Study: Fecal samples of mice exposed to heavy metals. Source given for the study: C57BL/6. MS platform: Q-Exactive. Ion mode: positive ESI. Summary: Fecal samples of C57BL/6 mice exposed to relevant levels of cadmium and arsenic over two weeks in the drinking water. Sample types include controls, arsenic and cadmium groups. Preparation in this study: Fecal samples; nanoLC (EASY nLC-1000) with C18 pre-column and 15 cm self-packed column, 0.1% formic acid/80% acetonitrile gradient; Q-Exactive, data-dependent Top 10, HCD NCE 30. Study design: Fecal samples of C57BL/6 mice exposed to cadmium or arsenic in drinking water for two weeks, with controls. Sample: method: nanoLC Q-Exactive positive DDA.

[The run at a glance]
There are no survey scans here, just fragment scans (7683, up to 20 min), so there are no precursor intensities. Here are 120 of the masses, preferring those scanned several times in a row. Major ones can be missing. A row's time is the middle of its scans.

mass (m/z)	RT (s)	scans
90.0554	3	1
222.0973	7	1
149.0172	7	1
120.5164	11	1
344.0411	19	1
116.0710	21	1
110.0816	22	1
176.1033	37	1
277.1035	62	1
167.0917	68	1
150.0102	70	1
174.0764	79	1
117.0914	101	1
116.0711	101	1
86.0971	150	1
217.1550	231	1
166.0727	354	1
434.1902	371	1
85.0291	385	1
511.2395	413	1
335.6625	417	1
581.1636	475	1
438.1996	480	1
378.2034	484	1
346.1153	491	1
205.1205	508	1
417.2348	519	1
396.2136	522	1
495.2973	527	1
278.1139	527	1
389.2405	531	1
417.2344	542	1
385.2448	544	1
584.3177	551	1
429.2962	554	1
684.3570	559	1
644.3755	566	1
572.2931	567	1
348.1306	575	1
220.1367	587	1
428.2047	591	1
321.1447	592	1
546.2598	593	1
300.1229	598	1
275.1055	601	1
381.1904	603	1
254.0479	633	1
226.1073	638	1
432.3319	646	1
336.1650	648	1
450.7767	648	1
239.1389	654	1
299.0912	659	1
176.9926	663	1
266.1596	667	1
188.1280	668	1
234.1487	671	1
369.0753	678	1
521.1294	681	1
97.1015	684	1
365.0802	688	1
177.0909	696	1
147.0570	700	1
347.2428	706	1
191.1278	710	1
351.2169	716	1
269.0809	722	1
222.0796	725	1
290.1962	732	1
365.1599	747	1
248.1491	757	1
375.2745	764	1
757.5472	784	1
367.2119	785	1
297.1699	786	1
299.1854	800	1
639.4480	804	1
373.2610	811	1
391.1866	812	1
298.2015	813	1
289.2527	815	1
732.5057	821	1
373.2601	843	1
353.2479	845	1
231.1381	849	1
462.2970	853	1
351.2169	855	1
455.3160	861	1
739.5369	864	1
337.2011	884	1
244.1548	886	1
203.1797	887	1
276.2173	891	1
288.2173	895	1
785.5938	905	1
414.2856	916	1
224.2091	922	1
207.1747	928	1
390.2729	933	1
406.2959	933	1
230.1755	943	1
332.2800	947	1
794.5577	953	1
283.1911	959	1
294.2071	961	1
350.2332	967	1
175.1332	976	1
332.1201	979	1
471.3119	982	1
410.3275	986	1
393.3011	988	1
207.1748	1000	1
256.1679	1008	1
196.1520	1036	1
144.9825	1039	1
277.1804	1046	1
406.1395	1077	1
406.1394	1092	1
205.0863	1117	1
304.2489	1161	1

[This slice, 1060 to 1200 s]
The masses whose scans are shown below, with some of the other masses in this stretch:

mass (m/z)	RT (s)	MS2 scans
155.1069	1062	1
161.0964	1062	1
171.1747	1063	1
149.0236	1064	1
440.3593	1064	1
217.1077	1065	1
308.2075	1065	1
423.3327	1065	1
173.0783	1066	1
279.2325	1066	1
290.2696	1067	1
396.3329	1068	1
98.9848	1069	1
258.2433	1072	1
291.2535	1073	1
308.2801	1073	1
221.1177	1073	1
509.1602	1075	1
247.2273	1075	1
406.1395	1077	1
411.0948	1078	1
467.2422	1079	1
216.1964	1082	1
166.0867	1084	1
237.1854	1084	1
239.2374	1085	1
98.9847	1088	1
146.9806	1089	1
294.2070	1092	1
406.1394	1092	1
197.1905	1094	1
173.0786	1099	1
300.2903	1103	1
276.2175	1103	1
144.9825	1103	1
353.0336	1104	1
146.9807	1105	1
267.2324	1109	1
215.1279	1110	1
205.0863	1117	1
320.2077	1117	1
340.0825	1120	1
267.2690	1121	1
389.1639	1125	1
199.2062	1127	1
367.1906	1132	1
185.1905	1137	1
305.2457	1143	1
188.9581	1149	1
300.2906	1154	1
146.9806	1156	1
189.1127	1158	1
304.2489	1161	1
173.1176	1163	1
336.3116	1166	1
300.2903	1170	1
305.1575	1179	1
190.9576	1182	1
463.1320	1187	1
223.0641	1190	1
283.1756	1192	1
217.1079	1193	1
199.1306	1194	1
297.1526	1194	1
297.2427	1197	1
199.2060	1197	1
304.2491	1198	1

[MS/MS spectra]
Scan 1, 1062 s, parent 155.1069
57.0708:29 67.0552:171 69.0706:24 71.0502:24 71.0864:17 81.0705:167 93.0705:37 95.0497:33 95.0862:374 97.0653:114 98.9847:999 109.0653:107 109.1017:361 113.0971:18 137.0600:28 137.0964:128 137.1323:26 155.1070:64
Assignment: C9H15O2+; most likely C9H14O2 as [M+H]+. No structure assigned. (p = 0.86).
Peak assignments: m/z 155.1070 precursor; m/z 137.0964 C9H13O+ (H2O lost); m/z 109.1017 C8H13+ (CH2O2 lost); m/z 109.0653 C7H9O+ (C2H6O lost); m/z 97.0653 C6H9O+ (C3H6O lost); m/z 95.0862 C7H11+ (C2H4O2 lost); m/z 81.0705 C6H9+ (C3H6O2 lost); m/z 67.0552 C5H7+ (C4H8O2 lost)

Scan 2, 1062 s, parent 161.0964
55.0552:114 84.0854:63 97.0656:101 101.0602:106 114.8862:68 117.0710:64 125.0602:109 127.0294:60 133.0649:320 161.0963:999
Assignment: C11H13O+; most likely C11H12O as [M+H]+. No structure assigned. (p = 0.86).
Peak assignments: m/z 161.0963 precursor; m/z 133.0649 C9H9O+ (C2H4 lost); m/z 117.0710 C9H9+ (C2H4O lost); m/z 97.0656 C6H9O+ (C5H4 lost); m/z 55.0552 C4H7+ (C7H6O lost)
Structure candidates for C11H12O [M+H]+, most likely first: 1-ethoxy-4-prop-1-ynylbenzene, CC#Cc1ccc(OCC)cc1, p=12%; 1-ethoxy-2-ethynyl-4-methylbenzene, C#Cc1cc(C)ccc1OCC, p=3%; something else, p=85%

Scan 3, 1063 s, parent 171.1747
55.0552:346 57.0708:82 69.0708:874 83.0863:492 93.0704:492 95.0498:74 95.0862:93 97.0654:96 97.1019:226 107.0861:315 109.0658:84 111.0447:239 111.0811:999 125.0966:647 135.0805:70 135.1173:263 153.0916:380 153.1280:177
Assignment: C11H23O+; most likely C11H22O as [M+H]+. No structure assigned.

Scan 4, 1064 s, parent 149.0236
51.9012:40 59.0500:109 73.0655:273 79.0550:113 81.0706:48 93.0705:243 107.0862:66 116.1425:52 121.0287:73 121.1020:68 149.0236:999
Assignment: Tentative composition C8H5O3+. A better scan would help confirm this.

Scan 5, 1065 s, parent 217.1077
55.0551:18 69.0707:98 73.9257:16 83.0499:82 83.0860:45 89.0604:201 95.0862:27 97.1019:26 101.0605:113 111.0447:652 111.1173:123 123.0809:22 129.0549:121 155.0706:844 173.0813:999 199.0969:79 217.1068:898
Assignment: Tentatively Lactone G (AA-DEG), O=C1CCCCC(=O)OCCOCCO1 (C10H16O5, [M+H]+). (p = 0.61).
Peak assignments: m/z 217.1068 precursor; m/z 199.0969 C10H15O4+ (H2O lost); m/z 173.0813 C8H13O4+ (C2H4O lost); m/z 155.0706 C8H11O3+ (C2H6O2 lost); m/z 129.0549 C6H9O3+ (C4H8O2 lost); m/z 111.1173 C8H15+ (C2H2O5 lost); m/z 111.0447 C6H7O2+ (C4H10O3 lost); m/z 101.0605 C5H9O2+ (C5H8O3 lost); m/z 89.0604 C4H9O2+ (C6H8O3 lost); m/z 83.0860 C6H11+ (C4H6O5 lost); m/z 83.0499 C5H7O+ (C5H10O4 lost); m/z 69.0707 C5H9+ (C5H8O5 lost)
Structure candidates for C10H16O5 [M+H]+, most likely first: Lactone G (AA-DEG), O=C1CCCCC(=O)OCCOCCO1, p=61%; something else, p=39%

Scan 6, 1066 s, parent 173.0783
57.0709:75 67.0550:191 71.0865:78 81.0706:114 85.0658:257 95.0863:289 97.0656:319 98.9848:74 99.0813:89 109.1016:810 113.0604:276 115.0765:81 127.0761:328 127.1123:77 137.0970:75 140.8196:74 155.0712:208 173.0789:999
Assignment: Tentative composition C6H14NaO4+. This spectrum alone may not be enough to confirm it.

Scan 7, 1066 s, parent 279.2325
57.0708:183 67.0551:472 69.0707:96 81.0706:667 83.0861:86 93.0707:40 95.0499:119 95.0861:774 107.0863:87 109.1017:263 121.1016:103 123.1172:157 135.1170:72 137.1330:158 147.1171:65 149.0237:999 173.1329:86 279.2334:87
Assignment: Ion formula C18H31O2+; adduct and structure open. (p = 1.00). Class: Fatty Acyls.
Peak assignments: m/z 279.2334 precursor; m/z 147.1171 C11H15+ (C7H16O2 lost); m/z 137.1330 C10H17+ (C8H14O2 lost); m/z 135.1170 C10H15+ (C8H16O2 lost); m/z 123.1172 C9H15+ (C9H16O2 lost); m/z 121.1016 C9H13+ (C9H18O2 lost); m/z 109.1017 C8H13+ (C10H18O2 lost); m/z 107.0863 C8H11+ (C10H20O2 lost); m/z 95.0861 C7H11+ (C11H20O2 lost); m/z 95.0499 C6H7O+ (C12H24O lost); m/z 93.0707 C7H9+ (C11H22O2 lost); m/z 83.0861 C6H11+ (C12H20O2 lost); m/z 81.0706 C6H9+ (C12H22O2 lost); m/z 69.0707 C5H9+; m/z 67.0551 C5H7+; m/z 57.0708 C4H9+

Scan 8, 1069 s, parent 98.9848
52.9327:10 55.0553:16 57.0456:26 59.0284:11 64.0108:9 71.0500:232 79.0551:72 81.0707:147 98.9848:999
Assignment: Tentative composition H4O4P+. May be an in-source fragment.

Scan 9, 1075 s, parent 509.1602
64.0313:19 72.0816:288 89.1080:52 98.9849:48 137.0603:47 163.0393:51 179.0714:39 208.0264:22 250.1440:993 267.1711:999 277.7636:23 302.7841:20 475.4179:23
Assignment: Fragments with one fitting formula: 89.1080 C4H13N2+, 72.0816 C4H10N+.

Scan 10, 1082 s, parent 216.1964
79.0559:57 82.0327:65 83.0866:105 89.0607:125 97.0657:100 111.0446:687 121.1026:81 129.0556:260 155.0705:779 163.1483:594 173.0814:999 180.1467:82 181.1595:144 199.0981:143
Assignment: Tentative composition C12H26NO2+. Another ion of the same compound would help confirm this. Much of the strong signal is not assigned to this ion.

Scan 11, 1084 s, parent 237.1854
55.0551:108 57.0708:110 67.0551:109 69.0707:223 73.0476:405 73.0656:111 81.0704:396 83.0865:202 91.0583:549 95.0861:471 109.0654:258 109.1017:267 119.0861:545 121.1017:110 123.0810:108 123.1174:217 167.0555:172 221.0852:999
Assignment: C15H25O2+; most likely C15H24O2 as [M+H]+. No structure assigned. (p = 0.85).
Peak assignments: m/z 123.1174 C9H15+ (C6H10O2 lost); m/z 123.0810 C8H11O+ (C7H14O lost); m/z 121.1017 C9H13+ (C6H12O2 lost); m/z 119.0861 C9H11+ (C6H14O2 lost); m/z 109.1017 C8H13+ (C7H12O2 lost); m/z 109.0654 C7H9O+ (C8H16O lost); m/z 95.0861 C7H11+ (C8H14O2 lost); m/z 83.0865 C6H11+ (C9H14O2 lost); m/z 81.0704 C6H9+ (C9H16O2 lost); m/z 73.0656 C4H9O+ (C11H16O lost); m/z 69.0707 C5H9+ (C10H16O2 lost); m/z 67.0551 C5H7+ (C10H18O2 lost); m/z 57.0708 C4H9+ (C11H16O2 lost); m/z 55.0551 C4H7+ (C11H18O2 lost)
Structure candidates for C15H24O2 [M+H]+, most likely first: 3,5-Di-tert-butyl-4-hydroxybenzyl alcohol, CC(C)(C)c1cc(CO)cc(C(C)(C)C)c1O, p=46%; C=C(C)C1CCC2=CC(OO)CC(C)C2(C)C1, p=5%; C=C1CCC(C(C)C)C2C=C(C)CCC12OO, p=3%; something else, p=46%

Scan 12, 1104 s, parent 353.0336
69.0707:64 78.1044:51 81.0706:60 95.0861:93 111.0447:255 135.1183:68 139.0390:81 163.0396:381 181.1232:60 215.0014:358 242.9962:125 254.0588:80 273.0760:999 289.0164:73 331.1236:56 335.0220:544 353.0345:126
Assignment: Tentative composition C15H13O8S+. (p = 0.81).
Peak assignments: m/z 353.0345 precursor; m/z 335.0220 C15H11O7S+ (H2O lost); m/z 289.0164 C14H9O5S+ (CH2O2 + H2O lost); m/z 273.0760 C15H13O5+ (SO3 lost); m/z 242.9962 C9H7O6S+ (C6H6O2 lost); m/z 215.0014 C8H7O5S+ (C7H6O3 lost); m/z 163.0396 C9H7O3+ (C6H6O5S lost); m/z 139.0390 C7H7O3+; m/z 111.0447 C6H7O2+

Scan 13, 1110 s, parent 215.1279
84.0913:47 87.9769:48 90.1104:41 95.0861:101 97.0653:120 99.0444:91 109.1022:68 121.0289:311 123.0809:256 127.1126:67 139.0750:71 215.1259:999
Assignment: Fragments with one fitting formula: 127.1126 C8H15O+, 109.1022 C8H13+, 97.0653 C6H9O+, 95.0861 C7H11+.

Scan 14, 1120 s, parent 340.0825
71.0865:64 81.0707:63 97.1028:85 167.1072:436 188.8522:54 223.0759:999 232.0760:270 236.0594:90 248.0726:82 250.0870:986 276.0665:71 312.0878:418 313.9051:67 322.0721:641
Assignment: C18H14NO6+; most likely C18H13NO6 as [M+H]+. No structure assigned. (p = 0.84).
Peak assignments: m/z 322.0721 C18H12NO5+ (H2O lost); m/z 312.0878 C17H14NO5+ (CO lost); m/z 276.0665 C17H10NO3+ (CH2O2 + H2O lost); m/z 250.0870 C16H12NO2+ (C2H2O4 lost); m/z 248.0726 C16H10NO2+ (C2H4O4 lost); m/z 232.0760 C16H10NO+ (C2H4O5 lost); m/z 223.0759 C15H11O2+ (C3H3NO4 lost)
Structure candidates for C18H13NO6 [M+H]+, most likely first: O=C(O)c1ccc2c(c1)C(=O)N(C(Cc1ccccc1)C(=O)O)C2=O, p=19%; 3,4-bis(4-hydroxyphenyl)-1H-pyrrole-2,5-dicarboxylic acid, O=C(O)c1[nH]c(C(=O)O)c(-c2ccc(O)cc2)c1-c1ccc(O)cc1, p=10%; something else, p=71%

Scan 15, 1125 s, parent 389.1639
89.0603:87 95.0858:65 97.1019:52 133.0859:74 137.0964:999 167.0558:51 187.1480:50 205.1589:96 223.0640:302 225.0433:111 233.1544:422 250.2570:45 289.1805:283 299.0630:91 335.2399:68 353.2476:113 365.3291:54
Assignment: Tentative formulas, best first: C18H29O7S+, score 0.62; C20H26N2O4P+, score 0.15. The first would be C18H28O7S as [M+H]+. Assuming C18H29O7S+: assigned ions: 289.1805 C18H25O3+, 233.1544 C15H21O2+, 225.0433 C7H13O6S+, 223.0640 C8H15O5S+, 205.1589 C14H21O+, 187.1480 C14H19+, 167.0558 C5H11O6+, 137.0964 C9H13O+, 133.0859 C6H13O3+, 97.1019 C7H13+, 95.0858 C7H11+, 89.0603 C4H9O2+.

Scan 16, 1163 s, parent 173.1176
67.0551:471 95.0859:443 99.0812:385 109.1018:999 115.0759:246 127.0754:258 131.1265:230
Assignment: C9H17O3+; most likely C9H16O3 as [M+H]+. No structure assigned. (p = 0.90).
Peak assignments: m/z 127.0754 C7H11O2+ (C2H6O lost); m/z 115.0759 C6H11O2+ (C3H6O lost); m/z 109.1018 C8H13+ (CH2O2 + H2O lost); m/z 99.0812 C6H11O+ (C3H6O2 lost); m/z 95.0859 C7H11+ (C2H6O3 lost); m/z 67.0551 C5H7+ (C4H10O3 lost)

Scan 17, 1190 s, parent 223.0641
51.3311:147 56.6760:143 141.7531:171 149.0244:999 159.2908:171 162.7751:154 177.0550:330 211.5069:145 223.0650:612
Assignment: Reads as calcium adduct ion (CaC10H15O3+). (p = 0.57)

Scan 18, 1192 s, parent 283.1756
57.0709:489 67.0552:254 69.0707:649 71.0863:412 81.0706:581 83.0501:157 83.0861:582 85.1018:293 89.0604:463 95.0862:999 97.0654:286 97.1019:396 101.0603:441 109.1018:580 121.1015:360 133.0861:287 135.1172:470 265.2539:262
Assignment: C12H27O7+; most likely C12H26O7 as [M+H]+. No structure assigned. (p = 0.76).
Peak assignments: m/z 135.1172 C10H15+; m/z 133.0861 C6H13O3+ (C6H14O4 lost); m/z 121.1015 C9H13+; m/z 109.1018 C8H13+; m/z 101.0603 C5H9O2+; m/z 97.1019 C7H13+; m/z 97.0654 C6H9O+; m/z 95.0862 C7H11+; m/z 89.0604 C4H9O2+ (C8H18O5 lost); m/z 85.1018 C6H13+ (C6H14O7 lost); m/z 83.0861 C6H11+; m/z 83.0501 C5H7O+; m/z 81.0706 C6H9+; m/z 71.0863 C5H11+; m/z 69.0707 C5H9+; m/z 67.0552 C5H7+; m/z 57.0709 C4H9+
Structure candidates for C12H26O7 [M+H]+, most likely first: Hexaethylene glycol, OCCOCCOCCOCCOCCOCCO, p=29%; something else, p=71%

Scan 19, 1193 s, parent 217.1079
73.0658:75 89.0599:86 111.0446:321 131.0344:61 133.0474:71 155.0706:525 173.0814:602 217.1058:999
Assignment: Tentative formulas, best first: C10H17O5+, score 0.78. The first would be C10H16O5 as [M+H]+. Assuming C10H17O5+: assigned ions: 173.0814 C8H13O4+, 155.0706 C8H11O3+, 131.0344 C5H7O4+, 111.0446 C6H7O2+, 89.0599 C4H9O2+, 73.0658 C4H9O+.

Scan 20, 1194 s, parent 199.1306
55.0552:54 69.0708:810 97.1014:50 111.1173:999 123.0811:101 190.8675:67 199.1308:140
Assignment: Fragments with one fitting formula: 123.0811 C8H11O+. Tentative formulas, best first: C9H20NaO3+, score 0.15.

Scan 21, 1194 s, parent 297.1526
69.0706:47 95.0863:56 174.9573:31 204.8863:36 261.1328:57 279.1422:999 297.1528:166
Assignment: Mass differences fit H2O to 279.1422. Tentative formulas, best first: C16H25O3S+, score 0.84. The first would be C16H24O3S as [M+H]+. Assuming C16H25O3S+: peaks explained: 279.1422 C16H23O2S+, 261.1328 C16H21OS+, 95.0863 C7H11+, 69.0706 C5H9+.

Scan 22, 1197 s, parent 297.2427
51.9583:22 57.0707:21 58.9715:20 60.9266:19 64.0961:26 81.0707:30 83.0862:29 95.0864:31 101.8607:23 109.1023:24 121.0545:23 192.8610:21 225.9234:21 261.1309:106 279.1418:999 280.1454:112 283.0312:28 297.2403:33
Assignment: Ion formula C18H33O3+; adduct and structure open. A better scan would help confirm this. Much of the strong signal is not assigned to this ion.

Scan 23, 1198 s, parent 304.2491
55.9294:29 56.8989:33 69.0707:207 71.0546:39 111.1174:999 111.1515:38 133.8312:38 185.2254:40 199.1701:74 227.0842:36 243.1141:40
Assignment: [M+NH4]+ of C16H30O4, probably 2,2,4-Trimethyl-1,3-pentadienol diisobutyrate, CC(C)C(=O)OCC(C)(C)C(OC(=O)C(C)C)C(C)C. (p = 0.86). Class: Carboxylic acids and derivatives.
Peak assignments: m/z 199.1701 C12H23O2+ (C4H11NO2 lost); m/z 111.1174 C8H15+ (C8H19NO4 lost); m/z 69.0707 C5H9+
Structure candidates for C16H30O4 [M+NH4]+, most likely first: 2,2,4-Trimethyl-1,3-pentadienol diisobutyrate, CC(C)C(=O)OCC(C)(C)C(OC(=O)C(C)C)C(C)C, p=86%; (3-butanoyloxy-2,2,4-trimethylpentyl) butanoate, CCCC(=O)OCC(C)(C)C(OC(=O)CCC)C(C)C, p=4%; something else, p=10%

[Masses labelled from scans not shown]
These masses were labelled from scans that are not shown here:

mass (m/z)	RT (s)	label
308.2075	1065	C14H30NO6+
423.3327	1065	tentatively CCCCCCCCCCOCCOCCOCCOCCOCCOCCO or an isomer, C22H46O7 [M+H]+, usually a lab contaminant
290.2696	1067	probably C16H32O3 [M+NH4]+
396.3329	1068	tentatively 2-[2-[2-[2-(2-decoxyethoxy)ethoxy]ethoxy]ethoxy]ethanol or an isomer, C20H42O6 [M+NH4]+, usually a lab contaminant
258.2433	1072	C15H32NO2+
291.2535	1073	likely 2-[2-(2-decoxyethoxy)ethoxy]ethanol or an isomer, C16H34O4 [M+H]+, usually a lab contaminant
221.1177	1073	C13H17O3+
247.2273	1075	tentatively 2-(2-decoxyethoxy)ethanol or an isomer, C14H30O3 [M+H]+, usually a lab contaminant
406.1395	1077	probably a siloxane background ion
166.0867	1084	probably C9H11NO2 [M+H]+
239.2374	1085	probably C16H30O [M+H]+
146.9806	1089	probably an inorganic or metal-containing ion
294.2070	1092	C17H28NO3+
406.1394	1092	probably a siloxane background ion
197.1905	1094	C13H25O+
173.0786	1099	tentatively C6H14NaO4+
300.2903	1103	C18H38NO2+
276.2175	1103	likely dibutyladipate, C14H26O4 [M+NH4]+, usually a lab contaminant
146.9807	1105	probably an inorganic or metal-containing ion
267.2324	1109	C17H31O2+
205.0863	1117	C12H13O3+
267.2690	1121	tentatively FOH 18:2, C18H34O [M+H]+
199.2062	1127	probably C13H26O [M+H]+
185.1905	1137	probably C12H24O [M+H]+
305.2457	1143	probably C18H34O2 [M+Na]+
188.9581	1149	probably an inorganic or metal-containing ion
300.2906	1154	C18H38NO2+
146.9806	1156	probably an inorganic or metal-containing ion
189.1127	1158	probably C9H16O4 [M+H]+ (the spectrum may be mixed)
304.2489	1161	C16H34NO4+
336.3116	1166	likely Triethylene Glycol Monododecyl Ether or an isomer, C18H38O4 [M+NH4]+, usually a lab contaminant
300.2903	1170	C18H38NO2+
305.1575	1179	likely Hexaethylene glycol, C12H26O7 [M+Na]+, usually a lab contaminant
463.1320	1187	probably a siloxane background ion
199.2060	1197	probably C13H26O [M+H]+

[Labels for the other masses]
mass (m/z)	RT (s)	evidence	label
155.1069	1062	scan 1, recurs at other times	probably C9H14O2 [M+H]+ (perhaps background, or a peak's tail)
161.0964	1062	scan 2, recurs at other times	probably C11H12O [M+H]+ (perhaps background, or a peak's tail)
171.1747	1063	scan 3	probably C11H22O [M+H]+
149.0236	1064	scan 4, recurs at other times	tentatively C8H5O3+ (perhaps background, or a peak's tail)
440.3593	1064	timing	probably [M+NH4]+ of the molecule that gives 423.3327 (tentatively CCCCCCCCCCOCCOCCOCCOCCOCCOCCO or an isomer), usually a lab contaminant
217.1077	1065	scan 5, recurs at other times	tentatively Lactone G (AA-DEG), C10H16O5 [M+H]+, usually a lab contaminant (perhaps background, or a peak's tail)
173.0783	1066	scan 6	tentatively C6H14NaO4+
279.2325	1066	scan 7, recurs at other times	C18H31O2+ (perhaps background, or a peak's tail)
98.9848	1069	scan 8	tentatively H4O4P+
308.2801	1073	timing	probably [M+NH4]+ of the molecule that gives 291.2535 (likely 2-[2-(2-decoxyethoxy)ethoxy]ethanol or an isomer), usually a lab contaminant
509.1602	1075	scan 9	unlabelled
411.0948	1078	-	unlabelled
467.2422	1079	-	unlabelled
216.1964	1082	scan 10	tentatively C12H26NO2+ (the spectrum may be mixed)
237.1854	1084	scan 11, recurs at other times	probably C15H24O2 [M+H]+ (perhaps background, or a peak's tail)
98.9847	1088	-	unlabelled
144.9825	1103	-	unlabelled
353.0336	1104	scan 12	tentatively C15H13O8S+
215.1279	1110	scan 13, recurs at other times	unlabelled (perhaps background, or a peak's tail)
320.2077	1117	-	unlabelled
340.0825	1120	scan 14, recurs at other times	probably C18H13NO6 [M+H]+ (perhaps background, or a peak's tail)
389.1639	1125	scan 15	unlabelled
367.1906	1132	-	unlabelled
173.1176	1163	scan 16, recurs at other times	probably C9H16O3 [M+H]+ (perhaps background, or a peak's tail)
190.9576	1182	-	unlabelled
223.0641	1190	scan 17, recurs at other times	probably a calcium adduct ion (perhaps background, or a peak's tail)
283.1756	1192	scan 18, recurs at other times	probably C12H26O7 [M+H]+ (perhaps background, or a peak's tail)
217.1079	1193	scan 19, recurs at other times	unlabelled (perhaps background, or a peak's tail)
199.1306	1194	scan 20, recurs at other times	unlabelled (perhaps background, or a peak's tail)
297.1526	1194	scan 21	unlabelled
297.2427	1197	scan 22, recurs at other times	probably C18H33O3+ (the spectrum may be mixed) (perhaps background, or a peak's tail)
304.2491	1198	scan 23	likely 2,2,4-Trimethyl-1,3-pentadienol diisobutyrate, C16H30O4 [M+NH4]+, usually a lab contaminant

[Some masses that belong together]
- At 1065 s, 2 masses probably come from one molecule, tentatively CCCCCCCCCCOCCOCCOCCOCCOCCOCCO or an isomer (C22H46O7), usually a lab contaminant: 423.3327 [M+H]+ and 440.3593 [M+NH4]+.
- At 1073 s, 2 masses probably come from one molecule, likely 2-[2-(2-decoxyethoxy)ethoxy]ethanol or an isomer (C16H34O4), usually a lab contaminant: 291.2535 [M+H]+ and 308.2801 [M+NH4]+.